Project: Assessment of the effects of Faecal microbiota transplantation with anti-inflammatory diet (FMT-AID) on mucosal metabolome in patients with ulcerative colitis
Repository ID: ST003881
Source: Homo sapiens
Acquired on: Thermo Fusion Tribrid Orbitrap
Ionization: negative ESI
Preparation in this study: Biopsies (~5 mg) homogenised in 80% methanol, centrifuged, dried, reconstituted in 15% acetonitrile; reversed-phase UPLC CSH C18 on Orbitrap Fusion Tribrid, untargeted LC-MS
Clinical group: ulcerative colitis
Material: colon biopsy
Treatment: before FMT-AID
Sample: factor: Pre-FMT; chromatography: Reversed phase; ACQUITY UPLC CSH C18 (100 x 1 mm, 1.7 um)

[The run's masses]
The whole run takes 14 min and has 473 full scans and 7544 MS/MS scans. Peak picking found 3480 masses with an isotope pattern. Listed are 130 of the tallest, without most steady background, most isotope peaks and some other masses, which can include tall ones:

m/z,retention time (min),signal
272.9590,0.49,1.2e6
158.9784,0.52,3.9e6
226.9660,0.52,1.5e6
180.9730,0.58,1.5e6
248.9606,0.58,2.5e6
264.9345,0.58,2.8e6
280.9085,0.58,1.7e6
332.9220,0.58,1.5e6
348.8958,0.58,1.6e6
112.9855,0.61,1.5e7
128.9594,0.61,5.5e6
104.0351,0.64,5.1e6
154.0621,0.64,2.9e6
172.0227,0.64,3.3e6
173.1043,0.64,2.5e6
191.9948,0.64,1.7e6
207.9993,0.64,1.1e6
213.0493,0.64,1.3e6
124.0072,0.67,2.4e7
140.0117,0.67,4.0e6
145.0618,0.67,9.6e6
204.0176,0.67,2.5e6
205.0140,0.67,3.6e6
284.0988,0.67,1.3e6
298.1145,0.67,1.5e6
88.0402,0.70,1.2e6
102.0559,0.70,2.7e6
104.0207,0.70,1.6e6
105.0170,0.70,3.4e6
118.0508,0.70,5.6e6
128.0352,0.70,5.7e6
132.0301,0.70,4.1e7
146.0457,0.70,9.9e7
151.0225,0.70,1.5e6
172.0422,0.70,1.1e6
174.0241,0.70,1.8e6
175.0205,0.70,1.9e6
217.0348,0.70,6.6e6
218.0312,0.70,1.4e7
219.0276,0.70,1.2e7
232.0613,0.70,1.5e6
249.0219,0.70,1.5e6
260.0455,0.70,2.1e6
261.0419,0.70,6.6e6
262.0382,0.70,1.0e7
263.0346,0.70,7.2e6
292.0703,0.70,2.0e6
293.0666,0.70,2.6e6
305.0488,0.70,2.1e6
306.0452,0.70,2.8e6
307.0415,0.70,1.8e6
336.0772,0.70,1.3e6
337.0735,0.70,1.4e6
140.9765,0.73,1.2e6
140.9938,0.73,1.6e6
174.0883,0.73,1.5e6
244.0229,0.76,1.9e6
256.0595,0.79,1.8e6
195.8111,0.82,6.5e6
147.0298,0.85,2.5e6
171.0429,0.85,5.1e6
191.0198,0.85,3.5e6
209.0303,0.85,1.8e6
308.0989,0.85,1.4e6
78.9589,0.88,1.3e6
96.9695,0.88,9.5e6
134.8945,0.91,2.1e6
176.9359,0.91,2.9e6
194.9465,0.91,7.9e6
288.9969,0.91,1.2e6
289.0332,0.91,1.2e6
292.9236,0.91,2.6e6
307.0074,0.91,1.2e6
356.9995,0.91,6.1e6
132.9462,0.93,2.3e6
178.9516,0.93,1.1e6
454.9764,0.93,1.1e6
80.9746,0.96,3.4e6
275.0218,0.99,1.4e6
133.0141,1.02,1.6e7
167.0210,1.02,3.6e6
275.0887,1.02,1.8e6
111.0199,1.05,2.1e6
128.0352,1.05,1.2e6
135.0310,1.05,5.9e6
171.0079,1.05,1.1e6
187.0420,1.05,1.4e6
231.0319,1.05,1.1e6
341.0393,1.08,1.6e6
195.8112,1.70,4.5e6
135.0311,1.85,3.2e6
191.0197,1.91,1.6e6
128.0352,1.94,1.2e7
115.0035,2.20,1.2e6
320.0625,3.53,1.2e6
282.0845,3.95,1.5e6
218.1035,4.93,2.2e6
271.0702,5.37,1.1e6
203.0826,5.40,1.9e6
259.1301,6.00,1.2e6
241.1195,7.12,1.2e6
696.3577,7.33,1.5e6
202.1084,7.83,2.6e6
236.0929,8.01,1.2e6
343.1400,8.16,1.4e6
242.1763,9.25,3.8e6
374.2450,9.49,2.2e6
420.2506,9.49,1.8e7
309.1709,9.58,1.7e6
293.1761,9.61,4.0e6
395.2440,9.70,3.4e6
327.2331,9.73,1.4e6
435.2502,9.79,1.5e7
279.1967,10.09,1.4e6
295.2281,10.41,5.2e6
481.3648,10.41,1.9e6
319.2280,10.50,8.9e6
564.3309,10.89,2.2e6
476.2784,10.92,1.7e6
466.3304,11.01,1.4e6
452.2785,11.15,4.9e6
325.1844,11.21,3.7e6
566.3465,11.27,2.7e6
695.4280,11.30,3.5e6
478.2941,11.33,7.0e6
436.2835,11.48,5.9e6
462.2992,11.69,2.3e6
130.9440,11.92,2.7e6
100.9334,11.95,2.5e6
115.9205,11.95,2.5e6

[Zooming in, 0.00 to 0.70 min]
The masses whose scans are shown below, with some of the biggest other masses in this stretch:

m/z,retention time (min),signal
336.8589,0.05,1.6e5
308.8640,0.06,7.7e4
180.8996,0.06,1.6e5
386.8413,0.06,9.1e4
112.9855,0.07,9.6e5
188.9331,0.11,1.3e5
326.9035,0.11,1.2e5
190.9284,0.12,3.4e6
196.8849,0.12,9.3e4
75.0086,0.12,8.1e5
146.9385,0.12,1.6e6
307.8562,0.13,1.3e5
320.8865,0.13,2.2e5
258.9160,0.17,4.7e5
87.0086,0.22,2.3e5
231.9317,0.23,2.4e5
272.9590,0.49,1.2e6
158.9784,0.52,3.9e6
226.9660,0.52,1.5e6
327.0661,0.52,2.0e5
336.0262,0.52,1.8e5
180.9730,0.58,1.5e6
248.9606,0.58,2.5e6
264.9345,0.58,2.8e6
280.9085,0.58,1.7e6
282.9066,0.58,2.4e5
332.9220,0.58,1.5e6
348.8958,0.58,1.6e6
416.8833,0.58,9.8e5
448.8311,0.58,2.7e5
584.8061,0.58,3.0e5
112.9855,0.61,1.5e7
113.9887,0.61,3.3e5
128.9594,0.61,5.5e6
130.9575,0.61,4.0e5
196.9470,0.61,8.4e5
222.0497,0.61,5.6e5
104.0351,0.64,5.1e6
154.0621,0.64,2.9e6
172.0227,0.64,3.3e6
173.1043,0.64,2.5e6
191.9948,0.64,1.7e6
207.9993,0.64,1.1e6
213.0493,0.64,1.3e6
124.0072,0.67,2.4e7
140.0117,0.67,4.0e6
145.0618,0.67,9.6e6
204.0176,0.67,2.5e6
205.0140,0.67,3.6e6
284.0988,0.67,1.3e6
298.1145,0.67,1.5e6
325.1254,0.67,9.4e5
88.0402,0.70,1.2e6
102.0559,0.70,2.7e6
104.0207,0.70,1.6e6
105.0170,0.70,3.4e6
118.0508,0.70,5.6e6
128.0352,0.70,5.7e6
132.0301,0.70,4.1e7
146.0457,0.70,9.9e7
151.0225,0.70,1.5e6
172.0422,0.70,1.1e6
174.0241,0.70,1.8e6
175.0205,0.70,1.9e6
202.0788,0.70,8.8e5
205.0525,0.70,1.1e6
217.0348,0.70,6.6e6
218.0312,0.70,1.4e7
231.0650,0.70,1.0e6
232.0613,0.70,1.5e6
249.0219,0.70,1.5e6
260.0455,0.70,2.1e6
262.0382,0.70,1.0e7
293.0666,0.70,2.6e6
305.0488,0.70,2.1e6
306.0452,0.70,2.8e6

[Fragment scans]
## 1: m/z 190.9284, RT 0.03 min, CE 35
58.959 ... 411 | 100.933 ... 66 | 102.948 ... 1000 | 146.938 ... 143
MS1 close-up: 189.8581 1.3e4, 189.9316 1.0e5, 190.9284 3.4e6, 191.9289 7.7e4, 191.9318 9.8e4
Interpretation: Reads as inorganic or metal-containing ion. Estimated probability 0.80.

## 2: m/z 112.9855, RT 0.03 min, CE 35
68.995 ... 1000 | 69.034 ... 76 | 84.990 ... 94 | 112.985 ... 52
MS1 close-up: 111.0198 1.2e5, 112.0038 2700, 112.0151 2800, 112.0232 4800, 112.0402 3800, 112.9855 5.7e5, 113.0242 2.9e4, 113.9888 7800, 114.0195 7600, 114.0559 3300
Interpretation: Mass differences fit CO2 to 68.995. Likely Trifluoroacetic acid, O=C(O)C(F)(F)F (C2HF3O2, [M-H]-). Estimated probability 0.81. Likely class: Carboxylic acids and derivatives.
Structure candidates for C2HF3O2 [M-H]-, most likely first:
Trifluoroacetic acid, O=C(O)C(F)(F)F (0.81)
none of these (0.19)

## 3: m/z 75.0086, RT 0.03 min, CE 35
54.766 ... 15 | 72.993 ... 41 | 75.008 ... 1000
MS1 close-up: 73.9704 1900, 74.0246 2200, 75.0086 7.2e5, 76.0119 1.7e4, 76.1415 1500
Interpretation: The ion is C2H3O3-. A better scan would help confirm this.

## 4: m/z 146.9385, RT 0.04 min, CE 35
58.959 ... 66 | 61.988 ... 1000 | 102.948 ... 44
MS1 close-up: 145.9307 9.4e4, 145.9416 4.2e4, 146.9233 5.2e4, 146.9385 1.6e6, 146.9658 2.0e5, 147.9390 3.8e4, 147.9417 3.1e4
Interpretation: Reads as iron adduct ion (FeC2H3O4-). A better scan would help confirm this. Estimated probability 0.94.

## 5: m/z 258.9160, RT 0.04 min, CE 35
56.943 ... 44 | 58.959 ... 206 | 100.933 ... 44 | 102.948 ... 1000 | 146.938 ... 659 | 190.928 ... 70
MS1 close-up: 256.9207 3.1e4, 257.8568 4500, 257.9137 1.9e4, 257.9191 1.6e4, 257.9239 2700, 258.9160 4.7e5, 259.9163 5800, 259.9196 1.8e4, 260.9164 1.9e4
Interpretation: Reads as inorganic or metal-containing ion. Estimated probability 0.80.

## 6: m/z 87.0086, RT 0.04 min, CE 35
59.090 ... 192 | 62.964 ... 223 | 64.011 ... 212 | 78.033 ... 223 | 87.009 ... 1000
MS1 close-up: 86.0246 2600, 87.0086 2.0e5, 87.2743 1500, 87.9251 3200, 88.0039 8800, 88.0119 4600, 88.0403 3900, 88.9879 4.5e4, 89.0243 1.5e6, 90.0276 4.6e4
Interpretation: Tentative composition C3H3O3-. Another ion of the same compound would help confirm this.

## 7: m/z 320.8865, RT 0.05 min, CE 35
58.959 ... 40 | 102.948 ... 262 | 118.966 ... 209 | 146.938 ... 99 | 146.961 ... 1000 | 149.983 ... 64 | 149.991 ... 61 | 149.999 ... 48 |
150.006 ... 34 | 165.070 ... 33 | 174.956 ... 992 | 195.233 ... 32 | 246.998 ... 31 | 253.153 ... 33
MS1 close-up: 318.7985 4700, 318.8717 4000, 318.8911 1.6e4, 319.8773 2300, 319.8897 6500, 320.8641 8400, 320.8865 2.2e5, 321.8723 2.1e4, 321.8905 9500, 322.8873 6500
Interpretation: Reads as inorganic or metal-containing ion. Estimated probability 0.80.

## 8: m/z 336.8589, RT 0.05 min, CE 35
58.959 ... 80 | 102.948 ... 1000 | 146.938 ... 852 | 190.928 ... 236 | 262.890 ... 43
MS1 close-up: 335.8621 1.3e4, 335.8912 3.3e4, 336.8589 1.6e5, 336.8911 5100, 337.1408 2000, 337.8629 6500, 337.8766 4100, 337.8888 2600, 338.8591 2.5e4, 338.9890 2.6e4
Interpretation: Reads as inorganic or metal-containing ion. Estimated probability 0.80.

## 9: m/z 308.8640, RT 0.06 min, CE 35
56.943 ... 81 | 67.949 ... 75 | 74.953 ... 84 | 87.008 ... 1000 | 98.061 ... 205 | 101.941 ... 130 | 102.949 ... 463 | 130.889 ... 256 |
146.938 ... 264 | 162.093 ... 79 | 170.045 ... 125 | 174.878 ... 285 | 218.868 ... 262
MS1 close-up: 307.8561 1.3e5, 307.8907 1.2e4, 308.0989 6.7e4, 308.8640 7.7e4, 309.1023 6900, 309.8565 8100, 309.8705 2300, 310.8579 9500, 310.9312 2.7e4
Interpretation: Reads as inorganic or metal-containing ion. Estimated probability 0.80.

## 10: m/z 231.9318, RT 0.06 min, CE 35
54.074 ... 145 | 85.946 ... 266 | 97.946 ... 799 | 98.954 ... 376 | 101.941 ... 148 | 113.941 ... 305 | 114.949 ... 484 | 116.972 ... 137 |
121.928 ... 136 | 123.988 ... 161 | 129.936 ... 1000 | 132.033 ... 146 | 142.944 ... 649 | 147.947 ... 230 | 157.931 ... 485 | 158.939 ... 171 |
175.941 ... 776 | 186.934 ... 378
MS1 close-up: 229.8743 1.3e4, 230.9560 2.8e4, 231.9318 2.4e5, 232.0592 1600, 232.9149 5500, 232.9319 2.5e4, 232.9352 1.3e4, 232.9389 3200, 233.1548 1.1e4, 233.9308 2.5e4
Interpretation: Reads as inorganic or metal-containing ion. Estimated probability 0.80.

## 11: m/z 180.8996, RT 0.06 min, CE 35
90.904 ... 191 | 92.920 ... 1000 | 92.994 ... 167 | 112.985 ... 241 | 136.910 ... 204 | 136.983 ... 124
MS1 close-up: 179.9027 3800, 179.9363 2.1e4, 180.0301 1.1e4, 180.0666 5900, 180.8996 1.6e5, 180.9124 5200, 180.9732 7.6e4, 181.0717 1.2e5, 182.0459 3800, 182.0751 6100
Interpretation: Reads as inorganic or metal-containing ion. Estimated probability 0.80. The spectrum may be mixed.

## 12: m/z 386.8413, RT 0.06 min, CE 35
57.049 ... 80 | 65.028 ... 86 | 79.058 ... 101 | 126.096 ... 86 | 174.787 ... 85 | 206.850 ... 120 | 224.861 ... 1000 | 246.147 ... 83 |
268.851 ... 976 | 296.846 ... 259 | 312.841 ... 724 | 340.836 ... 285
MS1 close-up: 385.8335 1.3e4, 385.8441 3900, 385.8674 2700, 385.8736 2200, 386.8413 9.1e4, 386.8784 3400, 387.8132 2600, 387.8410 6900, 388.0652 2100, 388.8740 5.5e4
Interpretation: Reads as inorganic or metal-containing ion. Estimated probability 0.80.

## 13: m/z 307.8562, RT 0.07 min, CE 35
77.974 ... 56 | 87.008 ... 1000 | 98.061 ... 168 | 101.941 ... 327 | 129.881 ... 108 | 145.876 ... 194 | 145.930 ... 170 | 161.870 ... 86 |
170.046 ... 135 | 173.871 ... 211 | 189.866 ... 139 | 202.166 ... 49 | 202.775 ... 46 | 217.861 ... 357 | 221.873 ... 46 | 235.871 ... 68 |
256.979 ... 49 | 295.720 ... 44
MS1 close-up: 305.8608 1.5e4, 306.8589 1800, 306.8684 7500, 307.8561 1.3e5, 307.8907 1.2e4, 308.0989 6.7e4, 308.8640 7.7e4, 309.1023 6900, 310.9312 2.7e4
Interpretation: Reads as inorganic or metal-containing ion. Estimated probability 0.80.

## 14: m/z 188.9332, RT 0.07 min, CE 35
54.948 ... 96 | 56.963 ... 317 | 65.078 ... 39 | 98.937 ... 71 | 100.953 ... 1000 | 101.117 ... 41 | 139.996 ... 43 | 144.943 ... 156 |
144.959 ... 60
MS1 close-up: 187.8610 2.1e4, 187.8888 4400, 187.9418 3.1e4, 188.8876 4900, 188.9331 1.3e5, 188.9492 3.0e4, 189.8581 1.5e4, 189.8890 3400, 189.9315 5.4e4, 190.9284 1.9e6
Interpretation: Reads as inorganic or metal-containing ion. Estimated probability 0.80.

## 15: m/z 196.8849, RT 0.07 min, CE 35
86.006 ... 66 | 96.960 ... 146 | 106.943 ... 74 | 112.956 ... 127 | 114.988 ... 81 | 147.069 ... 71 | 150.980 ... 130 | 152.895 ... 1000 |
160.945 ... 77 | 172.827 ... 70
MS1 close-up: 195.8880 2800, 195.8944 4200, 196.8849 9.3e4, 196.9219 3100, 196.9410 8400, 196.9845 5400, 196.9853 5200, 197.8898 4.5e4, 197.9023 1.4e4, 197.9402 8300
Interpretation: Reads as inorganic or metal-containing ion. Estimated probability 0.80.

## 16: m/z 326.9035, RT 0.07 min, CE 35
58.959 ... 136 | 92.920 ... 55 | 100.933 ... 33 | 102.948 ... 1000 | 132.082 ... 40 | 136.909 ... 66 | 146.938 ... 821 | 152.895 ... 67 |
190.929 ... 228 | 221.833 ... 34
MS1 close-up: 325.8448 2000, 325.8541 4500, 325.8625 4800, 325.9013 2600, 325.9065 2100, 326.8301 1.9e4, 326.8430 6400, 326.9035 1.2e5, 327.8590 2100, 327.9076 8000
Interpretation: Reads as inorganic or metal-containing ion. Estimated probability 0.80.

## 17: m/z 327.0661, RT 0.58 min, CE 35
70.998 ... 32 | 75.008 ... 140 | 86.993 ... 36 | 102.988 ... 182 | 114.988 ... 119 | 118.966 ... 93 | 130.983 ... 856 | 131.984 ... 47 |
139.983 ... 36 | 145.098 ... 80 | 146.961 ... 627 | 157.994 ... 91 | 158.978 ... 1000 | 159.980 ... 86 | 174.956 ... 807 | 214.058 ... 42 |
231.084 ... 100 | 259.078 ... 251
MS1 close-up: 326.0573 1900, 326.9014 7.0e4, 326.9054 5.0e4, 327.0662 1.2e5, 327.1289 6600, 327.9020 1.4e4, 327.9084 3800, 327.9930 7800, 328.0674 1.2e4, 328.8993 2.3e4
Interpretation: No annotation. The spectrum may be mixed.

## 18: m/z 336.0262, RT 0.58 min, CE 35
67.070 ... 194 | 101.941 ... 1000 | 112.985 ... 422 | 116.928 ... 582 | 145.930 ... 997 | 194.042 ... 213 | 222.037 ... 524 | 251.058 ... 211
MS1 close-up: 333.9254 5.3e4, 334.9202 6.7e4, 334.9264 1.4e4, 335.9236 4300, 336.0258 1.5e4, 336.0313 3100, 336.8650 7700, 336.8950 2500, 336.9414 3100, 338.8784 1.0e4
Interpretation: Reads as inorganic or metal-containing ion. Estimated probability 0.65.

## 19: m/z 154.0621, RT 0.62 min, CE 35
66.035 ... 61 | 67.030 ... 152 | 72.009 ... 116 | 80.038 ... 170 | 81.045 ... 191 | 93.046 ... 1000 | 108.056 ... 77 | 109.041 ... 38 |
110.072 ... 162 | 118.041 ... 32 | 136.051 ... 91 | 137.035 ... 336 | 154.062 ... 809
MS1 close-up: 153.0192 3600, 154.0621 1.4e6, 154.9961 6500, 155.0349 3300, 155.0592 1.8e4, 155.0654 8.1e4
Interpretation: Putatively histidine (C6H9N3O2, [M-H]-): NC(Cc1cnc[nH]1)C(=O)O. Class: Organic acids and derivatives / Carboxylic acids and derivatives.

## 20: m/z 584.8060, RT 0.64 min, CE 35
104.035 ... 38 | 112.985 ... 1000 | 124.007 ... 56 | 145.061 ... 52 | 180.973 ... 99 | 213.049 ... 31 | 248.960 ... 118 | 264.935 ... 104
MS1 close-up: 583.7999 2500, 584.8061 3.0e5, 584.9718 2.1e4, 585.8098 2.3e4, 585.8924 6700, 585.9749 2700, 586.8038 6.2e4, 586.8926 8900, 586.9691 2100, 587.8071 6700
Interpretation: Reads as inorganic or metal-containing ion. Estimated probability 0.80.

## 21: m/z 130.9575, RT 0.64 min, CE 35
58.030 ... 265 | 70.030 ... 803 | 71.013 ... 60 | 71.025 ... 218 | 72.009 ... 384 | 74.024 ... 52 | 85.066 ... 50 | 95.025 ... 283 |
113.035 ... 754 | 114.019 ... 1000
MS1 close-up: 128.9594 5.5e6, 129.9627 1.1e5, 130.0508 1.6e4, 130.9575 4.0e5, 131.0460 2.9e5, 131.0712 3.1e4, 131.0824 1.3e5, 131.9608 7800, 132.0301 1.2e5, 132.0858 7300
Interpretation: No confident match or formula. The spectrum may be mixed.

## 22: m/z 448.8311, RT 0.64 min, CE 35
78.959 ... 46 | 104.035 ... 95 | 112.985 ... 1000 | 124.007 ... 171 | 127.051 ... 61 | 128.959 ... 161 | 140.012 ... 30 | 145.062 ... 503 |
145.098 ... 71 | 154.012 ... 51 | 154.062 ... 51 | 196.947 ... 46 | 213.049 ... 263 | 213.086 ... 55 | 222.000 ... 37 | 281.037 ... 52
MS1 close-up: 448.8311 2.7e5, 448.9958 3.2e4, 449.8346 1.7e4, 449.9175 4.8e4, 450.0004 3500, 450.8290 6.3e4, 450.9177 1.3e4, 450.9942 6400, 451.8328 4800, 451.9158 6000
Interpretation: Reads as inorganic or metal-containing ion. A better scan would help confirm this. Estimated probability 0.78.

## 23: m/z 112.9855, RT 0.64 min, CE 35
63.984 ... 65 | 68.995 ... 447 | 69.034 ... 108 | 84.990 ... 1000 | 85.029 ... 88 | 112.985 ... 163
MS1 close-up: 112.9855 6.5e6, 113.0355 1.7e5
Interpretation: Mass differences fit CO to 84.990, CO2 to 68.995. Likely Trifluoroacetic acid, O=C(O)C(F)(F)F (C2HF3O2, [M-H]-). Estimated probability 0.74.
Structure candidates for C2HF3O2 [M-H]-, most likely first:
Trifluoroacetic acid, O=C(O)C(F)(F)F (0.74)
none of these (0.26)

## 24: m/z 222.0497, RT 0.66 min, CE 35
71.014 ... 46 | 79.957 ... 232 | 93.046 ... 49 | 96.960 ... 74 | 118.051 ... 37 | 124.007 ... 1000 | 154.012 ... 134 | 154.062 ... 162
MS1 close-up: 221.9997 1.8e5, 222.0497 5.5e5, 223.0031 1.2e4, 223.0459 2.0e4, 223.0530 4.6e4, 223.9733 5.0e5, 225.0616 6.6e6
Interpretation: Appears at about the same time as scan 19, and together they fit one molecule, C6H9N3O2, as [M-H]- there and [M-H+HCOONa]- here. That would make the ion C7H9N3NaO4-.

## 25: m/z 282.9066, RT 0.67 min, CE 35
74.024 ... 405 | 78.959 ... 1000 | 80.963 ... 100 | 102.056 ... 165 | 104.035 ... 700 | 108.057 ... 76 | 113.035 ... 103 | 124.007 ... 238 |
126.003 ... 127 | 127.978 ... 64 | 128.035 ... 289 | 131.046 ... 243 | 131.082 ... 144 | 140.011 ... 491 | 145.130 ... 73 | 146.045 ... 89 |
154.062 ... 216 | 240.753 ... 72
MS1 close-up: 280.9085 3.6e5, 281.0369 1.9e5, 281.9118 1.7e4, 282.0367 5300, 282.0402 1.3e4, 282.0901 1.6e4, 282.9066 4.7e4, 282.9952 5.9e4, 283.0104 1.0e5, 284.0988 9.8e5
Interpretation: No confident match or formula. The spectrum may be mixed.

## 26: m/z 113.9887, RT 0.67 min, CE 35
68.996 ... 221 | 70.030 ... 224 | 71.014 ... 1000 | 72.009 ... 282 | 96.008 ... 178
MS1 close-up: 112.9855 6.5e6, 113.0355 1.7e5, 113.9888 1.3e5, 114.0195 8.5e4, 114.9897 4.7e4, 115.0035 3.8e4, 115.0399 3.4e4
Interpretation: No confident match or formula.

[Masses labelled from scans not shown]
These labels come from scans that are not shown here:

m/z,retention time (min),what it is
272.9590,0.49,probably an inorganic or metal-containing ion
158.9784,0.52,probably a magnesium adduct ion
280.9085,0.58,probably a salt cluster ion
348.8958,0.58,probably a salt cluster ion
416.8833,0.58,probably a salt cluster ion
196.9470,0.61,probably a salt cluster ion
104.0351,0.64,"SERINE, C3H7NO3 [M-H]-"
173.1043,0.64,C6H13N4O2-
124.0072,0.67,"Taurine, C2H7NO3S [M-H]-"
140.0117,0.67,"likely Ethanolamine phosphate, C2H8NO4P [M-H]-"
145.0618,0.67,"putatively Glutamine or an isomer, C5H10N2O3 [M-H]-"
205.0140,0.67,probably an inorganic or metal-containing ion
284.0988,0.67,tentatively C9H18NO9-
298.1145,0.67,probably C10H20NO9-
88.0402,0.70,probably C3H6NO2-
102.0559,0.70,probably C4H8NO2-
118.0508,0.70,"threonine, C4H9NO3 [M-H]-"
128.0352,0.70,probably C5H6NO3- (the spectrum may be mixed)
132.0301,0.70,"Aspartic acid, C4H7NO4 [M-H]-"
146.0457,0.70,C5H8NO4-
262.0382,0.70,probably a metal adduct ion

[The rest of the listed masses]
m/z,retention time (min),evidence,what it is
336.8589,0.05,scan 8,probably an inorganic or metal-containing ion
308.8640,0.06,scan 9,probably an inorganic or metal-containing ion
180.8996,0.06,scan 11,probably an inorganic or metal-containing ion
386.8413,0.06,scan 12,probably an inorganic or metal-containing ion
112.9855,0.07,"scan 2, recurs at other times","likely Trifluoroacetic acid, C2HF3O2 [M-H]-, usually a lab contaminant (perhaps background, or a peak's tail)"
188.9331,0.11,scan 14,probably an inorganic or metal-containing ion
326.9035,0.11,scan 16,probably an inorganic or metal-containing ion
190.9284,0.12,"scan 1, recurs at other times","probably an inorganic or metal-containing ion (perhaps background, or a peak's tail)"
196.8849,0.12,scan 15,probably an inorganic or metal-containing ion
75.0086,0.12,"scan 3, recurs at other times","probably C2H3O3- (perhaps background, or a peak's tail)"
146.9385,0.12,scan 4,probably an iron adduct ion
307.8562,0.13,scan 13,probably an inorganic or metal-containing ion
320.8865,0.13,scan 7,probably an inorganic or metal-containing ion
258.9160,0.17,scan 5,probably an inorganic or metal-containing ion
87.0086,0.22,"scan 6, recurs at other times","tentatively C3H3O3- (perhaps background, or a peak's tail)"
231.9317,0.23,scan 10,probably an inorganic or metal-containing ion
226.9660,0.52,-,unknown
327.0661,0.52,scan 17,unknown
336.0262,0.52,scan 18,probably an inorganic or metal-containing ion
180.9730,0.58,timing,"probably [M-H+HCOONa]- of the molecule that gives 112.9855 (likely Trifluoroacetic acid), usually a lab contaminant"
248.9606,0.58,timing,"probably [2M+Na-2H]- of the molecule that gives 112.9855 (likely Trifluoroacetic acid), usually a lab contaminant"
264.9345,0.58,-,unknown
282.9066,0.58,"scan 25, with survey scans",probably an isotope peak of 280.9085
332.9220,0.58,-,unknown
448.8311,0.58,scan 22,probably an inorganic or metal-containing ion
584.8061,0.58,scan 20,probably an inorganic or metal-containing ion
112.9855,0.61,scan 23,"likely Trifluoroacetic acid, C2HF3O2 [M-H]-, usually a lab contaminant"
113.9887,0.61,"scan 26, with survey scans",probably an isotope peak of 112.9855
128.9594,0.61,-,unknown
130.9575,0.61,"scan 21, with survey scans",probably an isotope peak of 128.9594
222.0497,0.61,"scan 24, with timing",probably [M-H+HCOONa]- of the molecule that gives 154.0621 (putatively histidine)
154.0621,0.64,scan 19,"putatively histidine, C6H9N3O2 [M-H]-"
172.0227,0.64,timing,probably [M-H+HCOONa]- of the molecule that gives 104.0351 (SERINE)
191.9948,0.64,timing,probably [M-H+HCOONa]- of the molecule that gives 124.0072 (Taurine)
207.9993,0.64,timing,probably [M-H+HCOONa]- of the molecule that gives 140.0117 (likely Ethanolamine phosphate)
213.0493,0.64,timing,probably [M-H+HCOONa]- of the molecule that gives 145.0618 (putatively Glutamine or an isomer)
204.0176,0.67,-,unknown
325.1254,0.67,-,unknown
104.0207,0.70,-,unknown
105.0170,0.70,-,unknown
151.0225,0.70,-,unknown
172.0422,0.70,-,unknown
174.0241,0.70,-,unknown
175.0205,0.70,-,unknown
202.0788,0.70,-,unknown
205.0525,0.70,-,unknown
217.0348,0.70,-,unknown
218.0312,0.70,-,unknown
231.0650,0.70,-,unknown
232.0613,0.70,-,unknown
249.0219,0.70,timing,probably [2M-H]- of the molecule that gives 124.0072 (Taurine)
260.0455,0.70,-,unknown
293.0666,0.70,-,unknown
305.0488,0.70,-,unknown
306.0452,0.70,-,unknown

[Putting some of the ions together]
- At 0.61 min, 3 masses probably come from one molecule, likely Trifluoroacetic acid (C2HF3O2), usually a lab contaminant: 112.9855 [M-H]-, 180.9730 [M-H+HCOONa]- and 248.9606 [2M+Na-2H]-.
- At 0.64 min, 2 masses probably come from one molecule, putatively histidine (C6H9N3O2): 154.0621 [M-H]- and 222.0497 [M-H+HCOONa]-.
- At 0.64 min, 2 masses probably come from one molecule, SERINE (C3H7NO3): 104.0351 [M-H]- and 172.0227 [M-H+HCOONa]-.
- At 0.67 min, 3 masses probably come from one molecule, Taurine (C2H7NO3S): 124.0072 [M-H]-, 191.9948 [M-H+HCOONa]- and 249.0219 [2M-H]-.
- At 0.67 min, 2 masses probably come from one molecule, putatively Glutamine or an isomer (C5H10N2O3): 145.0618 [M-H]- and 213.0493 [M-H+HCOONa]-.
- At 0.67 min, 2 masses probably come from one molecule, likely Ethanolamine phosphate (C2H8NO4P): 140.0117 [M-H]- and 207.9993 [M-H+HCOONa]-.